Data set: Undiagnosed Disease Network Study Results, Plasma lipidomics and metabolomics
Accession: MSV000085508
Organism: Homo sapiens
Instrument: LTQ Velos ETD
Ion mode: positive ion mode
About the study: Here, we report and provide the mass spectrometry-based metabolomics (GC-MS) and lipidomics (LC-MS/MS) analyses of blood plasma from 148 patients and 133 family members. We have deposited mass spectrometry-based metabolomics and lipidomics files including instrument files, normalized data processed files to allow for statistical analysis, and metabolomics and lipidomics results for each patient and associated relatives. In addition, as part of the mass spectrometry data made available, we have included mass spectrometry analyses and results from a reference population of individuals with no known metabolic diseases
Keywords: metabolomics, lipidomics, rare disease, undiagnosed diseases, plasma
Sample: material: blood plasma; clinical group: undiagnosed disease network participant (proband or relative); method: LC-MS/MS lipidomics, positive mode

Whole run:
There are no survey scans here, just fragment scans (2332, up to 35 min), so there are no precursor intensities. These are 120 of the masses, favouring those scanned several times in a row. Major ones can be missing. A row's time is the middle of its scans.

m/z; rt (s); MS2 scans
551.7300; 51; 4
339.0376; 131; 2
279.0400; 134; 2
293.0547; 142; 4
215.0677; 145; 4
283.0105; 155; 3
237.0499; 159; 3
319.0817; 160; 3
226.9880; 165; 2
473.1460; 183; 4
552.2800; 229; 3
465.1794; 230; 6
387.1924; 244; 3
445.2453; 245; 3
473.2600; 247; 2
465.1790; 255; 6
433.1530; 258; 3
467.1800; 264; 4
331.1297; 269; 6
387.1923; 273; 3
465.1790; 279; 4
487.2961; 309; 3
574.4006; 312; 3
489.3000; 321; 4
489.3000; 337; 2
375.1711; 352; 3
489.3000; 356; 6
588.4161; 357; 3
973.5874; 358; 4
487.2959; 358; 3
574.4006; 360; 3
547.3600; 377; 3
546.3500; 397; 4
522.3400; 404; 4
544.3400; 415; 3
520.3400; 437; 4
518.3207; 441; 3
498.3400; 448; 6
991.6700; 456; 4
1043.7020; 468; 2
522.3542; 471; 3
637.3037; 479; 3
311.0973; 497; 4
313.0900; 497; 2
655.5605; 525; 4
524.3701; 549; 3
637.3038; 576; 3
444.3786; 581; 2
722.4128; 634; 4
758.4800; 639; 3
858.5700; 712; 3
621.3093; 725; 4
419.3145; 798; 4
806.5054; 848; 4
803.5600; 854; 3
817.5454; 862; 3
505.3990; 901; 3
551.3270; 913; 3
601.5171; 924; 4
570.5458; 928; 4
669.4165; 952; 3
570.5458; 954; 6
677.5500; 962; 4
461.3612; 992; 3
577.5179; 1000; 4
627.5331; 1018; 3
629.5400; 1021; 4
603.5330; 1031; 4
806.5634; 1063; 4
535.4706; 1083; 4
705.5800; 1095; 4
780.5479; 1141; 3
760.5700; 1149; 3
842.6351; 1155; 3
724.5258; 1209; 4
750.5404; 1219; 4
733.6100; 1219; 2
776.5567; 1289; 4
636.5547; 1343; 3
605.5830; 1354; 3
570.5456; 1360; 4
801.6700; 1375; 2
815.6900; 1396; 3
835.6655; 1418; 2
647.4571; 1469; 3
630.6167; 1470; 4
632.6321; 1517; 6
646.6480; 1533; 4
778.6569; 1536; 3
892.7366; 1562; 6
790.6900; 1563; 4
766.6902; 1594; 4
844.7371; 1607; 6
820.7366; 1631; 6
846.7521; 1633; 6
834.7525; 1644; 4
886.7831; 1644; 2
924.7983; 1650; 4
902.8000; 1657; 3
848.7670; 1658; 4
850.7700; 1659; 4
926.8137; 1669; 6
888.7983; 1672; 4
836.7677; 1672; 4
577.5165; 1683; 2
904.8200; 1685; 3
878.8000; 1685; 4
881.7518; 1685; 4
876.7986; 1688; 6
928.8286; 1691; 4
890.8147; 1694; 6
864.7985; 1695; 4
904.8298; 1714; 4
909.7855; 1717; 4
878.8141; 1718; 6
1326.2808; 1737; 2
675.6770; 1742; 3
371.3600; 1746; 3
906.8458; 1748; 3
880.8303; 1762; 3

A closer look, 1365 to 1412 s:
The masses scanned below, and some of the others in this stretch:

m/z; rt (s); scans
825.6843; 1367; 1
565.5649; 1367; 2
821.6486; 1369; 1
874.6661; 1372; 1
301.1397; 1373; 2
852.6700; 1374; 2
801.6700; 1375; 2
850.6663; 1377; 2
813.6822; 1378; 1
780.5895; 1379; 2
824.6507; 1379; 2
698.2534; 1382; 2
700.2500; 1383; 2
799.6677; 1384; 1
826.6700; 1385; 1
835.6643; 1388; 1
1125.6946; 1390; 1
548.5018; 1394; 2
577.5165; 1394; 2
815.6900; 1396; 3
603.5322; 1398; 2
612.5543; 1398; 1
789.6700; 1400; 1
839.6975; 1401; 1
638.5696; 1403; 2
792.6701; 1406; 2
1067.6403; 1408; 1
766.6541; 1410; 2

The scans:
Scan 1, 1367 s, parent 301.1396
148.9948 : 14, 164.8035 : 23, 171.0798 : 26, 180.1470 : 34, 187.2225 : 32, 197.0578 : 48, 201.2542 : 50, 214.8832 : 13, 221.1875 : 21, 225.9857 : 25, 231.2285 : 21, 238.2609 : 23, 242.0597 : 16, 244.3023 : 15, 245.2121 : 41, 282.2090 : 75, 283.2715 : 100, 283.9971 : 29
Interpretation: Tentative composition C16H22NaO4+. This scan alone may not settle the call.

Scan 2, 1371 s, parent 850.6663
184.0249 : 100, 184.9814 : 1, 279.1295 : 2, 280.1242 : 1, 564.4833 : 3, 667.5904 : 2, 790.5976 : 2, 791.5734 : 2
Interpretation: Tentative composition C50H93NO7P+. This scan alone may not settle the call.

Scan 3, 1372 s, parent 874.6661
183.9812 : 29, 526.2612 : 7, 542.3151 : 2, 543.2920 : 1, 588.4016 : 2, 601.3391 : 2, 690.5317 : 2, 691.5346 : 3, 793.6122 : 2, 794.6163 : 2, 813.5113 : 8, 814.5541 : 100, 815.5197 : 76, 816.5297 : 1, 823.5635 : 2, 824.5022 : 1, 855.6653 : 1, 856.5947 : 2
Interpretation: Tentative composition C52H93NO7P+. This scan alone may not settle the call. Some main peaks are unassigned, so the spectrum may be mixed.

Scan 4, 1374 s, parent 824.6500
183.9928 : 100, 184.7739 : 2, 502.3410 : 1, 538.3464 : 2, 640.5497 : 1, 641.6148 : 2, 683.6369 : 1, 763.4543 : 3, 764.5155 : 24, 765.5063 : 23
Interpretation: Tentative composition C48H91NO7P+. This scan alone may not settle the call.

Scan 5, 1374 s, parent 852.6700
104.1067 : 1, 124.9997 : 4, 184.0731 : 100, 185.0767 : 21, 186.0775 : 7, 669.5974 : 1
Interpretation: A weak lead: PC O-42:5, C50H92NO7P, [M+H]+. The selected precursor is its M+2 isotope peak.

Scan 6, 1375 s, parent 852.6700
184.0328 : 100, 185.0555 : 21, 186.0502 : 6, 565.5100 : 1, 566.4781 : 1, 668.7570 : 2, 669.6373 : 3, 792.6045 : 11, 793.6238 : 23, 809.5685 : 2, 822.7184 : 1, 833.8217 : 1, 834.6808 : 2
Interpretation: Tentative composition C50H93NO7P+. The selected precursor is its M+2 isotope peak.

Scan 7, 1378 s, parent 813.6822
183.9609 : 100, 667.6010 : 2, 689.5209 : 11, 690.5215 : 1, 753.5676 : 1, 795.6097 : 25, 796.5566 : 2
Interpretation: Tentative composition C47H94N2O6P+. This scan alone may not settle the call. Some main peaks are unassigned, so the spectrum may be mixed.

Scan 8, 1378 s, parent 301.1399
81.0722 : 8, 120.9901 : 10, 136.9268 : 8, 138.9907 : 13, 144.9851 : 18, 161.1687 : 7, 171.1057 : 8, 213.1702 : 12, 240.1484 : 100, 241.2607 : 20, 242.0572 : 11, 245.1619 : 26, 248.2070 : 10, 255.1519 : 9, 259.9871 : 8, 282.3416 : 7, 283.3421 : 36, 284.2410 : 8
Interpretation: Tentative composition C16H22NaO4+.

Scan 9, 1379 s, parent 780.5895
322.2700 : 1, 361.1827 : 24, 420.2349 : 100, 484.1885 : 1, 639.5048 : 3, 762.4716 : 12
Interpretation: Tentative composition C45H83NO7P+. This scan alone may not settle the call.

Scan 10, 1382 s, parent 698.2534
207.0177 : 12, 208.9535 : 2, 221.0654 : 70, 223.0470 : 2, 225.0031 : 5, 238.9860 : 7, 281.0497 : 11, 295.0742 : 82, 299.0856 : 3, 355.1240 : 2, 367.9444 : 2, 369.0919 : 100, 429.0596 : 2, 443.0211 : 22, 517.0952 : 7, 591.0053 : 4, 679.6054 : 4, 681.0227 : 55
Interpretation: Likely siloxane background ion. This scan alone may not settle the call.

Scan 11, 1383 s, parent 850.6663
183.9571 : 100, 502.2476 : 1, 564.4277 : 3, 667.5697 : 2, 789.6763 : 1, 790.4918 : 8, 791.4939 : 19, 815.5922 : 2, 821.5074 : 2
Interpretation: Tentative composition C50H93NO7P+. This scan alone may not settle the call.

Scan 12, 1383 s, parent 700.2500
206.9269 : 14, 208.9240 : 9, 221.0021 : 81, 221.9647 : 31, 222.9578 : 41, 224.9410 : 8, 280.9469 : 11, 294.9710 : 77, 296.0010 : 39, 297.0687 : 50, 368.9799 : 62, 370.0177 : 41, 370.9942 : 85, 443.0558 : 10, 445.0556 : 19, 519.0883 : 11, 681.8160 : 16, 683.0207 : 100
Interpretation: Likely siloxane background ion. This scan alone may not settle the call.

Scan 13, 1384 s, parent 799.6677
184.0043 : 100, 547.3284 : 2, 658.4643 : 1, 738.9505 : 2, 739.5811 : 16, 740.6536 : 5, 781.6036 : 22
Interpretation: The ion is C46H92N2O6P+. This scan alone may not settle the call.

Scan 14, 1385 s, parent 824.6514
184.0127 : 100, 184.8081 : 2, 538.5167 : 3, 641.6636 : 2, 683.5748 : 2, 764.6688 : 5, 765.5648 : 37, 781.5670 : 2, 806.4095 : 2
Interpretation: Tentative composition C48H91NO7P+. This scan alone may not settle the call.

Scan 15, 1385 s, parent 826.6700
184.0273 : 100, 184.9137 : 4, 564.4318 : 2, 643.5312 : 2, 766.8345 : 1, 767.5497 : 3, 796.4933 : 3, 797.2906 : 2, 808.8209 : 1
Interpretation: Tentative composition C48H93NO7P+. This scan alone may not settle the call.
Assigned peaks:
  184.0273 C8H9O3P+•

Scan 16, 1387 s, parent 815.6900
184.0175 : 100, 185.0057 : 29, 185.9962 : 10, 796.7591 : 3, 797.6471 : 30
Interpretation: Tentative composition C47H94N2O6P+. The selected precursor is its M+2 isotope peak.

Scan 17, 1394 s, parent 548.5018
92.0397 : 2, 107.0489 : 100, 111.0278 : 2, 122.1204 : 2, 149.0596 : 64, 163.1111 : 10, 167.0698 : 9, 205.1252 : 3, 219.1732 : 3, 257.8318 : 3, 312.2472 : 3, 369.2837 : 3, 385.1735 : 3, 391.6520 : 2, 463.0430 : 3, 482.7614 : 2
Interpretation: [M+NH4]+ of C35H62O3; probably Irganox 1076, CCCCCCCCCCCCCCCCCCOC(=O)CCc1cc(C(C)(C)C)c(O)c(C(C)(C)C)c1 or a near isomer. Class: Fatty Acyls.
Assigned peaks:
  167.0698 C9H11O3+
  163.1111 C11H15O+
  149.0596 C9H9O2+
  107.0489 C7H7O+

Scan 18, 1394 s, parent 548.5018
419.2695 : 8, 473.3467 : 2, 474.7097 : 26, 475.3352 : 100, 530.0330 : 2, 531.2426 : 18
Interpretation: The ion is C35H66NO3+. This scan alone may not settle the call. Some main peaks are unassigned, so the spectrum may be mixed.

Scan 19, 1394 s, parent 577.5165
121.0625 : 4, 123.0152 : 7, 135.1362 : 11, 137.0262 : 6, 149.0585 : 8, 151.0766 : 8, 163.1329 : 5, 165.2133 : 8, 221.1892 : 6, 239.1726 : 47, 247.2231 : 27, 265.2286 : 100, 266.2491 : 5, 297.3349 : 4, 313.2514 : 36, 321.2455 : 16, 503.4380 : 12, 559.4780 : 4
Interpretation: The ion is C37H69O4+. This scan alone may not settle the call.

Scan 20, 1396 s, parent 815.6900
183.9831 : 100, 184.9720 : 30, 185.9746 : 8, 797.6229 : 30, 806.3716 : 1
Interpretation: Tentative composition C47H94N2O6P+. The selected precursor is its M+2 isotope peak.

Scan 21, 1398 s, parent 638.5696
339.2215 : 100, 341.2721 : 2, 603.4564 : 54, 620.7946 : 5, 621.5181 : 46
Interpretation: Tentative composition C39H76NO5+. This scan alone may not settle the call. Some main peaks are unassigned, so the spectrum may be mixed.

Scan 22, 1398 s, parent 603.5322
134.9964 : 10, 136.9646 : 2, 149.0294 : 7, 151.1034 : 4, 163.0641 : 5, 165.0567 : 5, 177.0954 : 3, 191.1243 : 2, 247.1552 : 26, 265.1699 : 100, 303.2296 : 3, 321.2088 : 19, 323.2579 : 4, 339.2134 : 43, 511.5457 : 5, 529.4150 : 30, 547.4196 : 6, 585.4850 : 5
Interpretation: The ion is C39H71O4+. This scan alone may not settle the call. Some main peaks are unassigned, so the spectrum may be mixed.

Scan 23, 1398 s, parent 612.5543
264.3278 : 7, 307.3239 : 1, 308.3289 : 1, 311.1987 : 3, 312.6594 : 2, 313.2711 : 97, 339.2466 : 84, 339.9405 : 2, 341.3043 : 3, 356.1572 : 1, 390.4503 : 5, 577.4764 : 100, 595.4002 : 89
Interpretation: Tentative composition C37H74NO5+. Some main peaks are unassigned, so the spectrum may be mixed.

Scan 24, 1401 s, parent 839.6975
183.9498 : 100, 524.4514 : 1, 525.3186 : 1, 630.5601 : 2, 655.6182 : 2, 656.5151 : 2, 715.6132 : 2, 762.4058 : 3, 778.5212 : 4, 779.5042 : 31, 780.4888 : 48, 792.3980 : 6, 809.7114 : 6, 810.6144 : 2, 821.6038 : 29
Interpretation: Tentative composition C49H96N2O6P+. This scan alone may not settle the call. Some main peaks are unassigned, so the spectrum may be mixed.

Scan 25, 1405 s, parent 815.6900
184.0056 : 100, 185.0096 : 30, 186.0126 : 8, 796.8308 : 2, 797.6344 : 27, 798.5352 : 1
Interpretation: Tentative composition C47H94N2O6P+. The selected precursor is its M+2 isotope peak.

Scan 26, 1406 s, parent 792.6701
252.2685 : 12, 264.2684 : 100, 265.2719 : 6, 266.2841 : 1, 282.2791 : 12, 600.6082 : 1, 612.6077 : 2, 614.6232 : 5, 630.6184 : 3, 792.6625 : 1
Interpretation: Likely the lipid HexCer 42:2;O2 (C48H91NO8, [M+H-H2O]+).
Assigned peaks:
  792.6625 C48H90NO7+ (precursor)
  614.6232 C42H80NO+
  282.2791 C18H36NO+
  264.2684 C18H34N+
  252.2685 C17H34N+

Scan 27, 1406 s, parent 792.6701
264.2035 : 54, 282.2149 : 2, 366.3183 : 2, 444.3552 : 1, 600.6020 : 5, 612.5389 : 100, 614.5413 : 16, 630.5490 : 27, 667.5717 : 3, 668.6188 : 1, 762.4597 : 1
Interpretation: The ion is C48H90NO7+. This scan alone may not settle the call. Some main peaks are unassigned, so the spectrum may be mixed.

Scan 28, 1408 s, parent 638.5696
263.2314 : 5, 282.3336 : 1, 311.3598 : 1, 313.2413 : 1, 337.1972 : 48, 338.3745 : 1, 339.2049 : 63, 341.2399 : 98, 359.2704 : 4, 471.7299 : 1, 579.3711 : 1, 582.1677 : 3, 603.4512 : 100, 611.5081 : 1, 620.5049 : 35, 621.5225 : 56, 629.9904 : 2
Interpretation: Tentative composition C39H76NO5+. This scan alone may not settle the call. Some main peaks are unassigned, so the spectrum may be mixed.

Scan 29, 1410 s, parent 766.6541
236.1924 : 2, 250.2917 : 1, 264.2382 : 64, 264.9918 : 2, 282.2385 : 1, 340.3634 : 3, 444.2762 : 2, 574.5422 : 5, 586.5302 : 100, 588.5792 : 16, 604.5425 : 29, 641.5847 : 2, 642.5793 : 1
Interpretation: Likely the lipid HexCer 40:1;O2 (C46H89NO8, [M+H-H2O]+). This scan alone may not settle the call.
Assigned peaks:
  604.5425 C39H72O4+•
  586.5302 C39H70O3+•
  574.5422 C34H72NO5+

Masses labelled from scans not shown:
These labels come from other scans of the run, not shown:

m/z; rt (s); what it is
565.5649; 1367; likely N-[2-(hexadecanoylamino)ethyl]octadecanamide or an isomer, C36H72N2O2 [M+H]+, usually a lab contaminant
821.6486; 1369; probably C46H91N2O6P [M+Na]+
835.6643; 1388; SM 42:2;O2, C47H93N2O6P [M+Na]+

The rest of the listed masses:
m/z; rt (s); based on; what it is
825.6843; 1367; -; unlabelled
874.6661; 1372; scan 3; tentatively C52H93NO7P+ (the spectrum may be mixed)
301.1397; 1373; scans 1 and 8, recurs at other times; tentatively C16H22NaO4+ (perhaps background, or a peak's tail)
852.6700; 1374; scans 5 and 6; perhaps an isotope peak of C50H93NO7P+
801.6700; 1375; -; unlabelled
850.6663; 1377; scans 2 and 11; tentatively C50H93NO7P+
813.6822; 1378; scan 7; tentatively C47H94N2O6P+ (the spectrum may be mixed)
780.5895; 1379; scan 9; tentatively C45H83NO7P+
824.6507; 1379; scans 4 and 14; tentatively C48H91NO7P+
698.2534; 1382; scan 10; probably a siloxane background ion
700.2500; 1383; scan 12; probably a siloxane background ion
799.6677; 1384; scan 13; probably C46H92N2O6P+
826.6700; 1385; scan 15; tentatively C48H93NO7P+
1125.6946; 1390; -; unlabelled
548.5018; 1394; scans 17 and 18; likely Irganox 1076 or an isomer, C35H62O3 [M+NH4]+, usually a lab contaminant
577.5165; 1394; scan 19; probably C37H69O4+
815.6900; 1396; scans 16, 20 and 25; perhaps an isotope peak of C47H94N2O6P+
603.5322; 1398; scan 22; probably C39H71O4+ (the spectrum may be mixed)
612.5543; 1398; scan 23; tentatively C37H74NO5+ (the spectrum may be mixed)
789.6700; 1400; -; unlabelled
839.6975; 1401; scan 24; tentatively C49H96N2O6P+ (the spectrum may be mixed)
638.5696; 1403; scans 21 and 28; tentatively C39H76NO5+ (the spectrum may be mixed)
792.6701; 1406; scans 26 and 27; likely HexCer 42:2;O2, C48H91NO8 [M+H-H2O]+
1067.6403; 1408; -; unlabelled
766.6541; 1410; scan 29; likely HexCer 40:1;O2, C46H89NO8 [M+H-H2O]+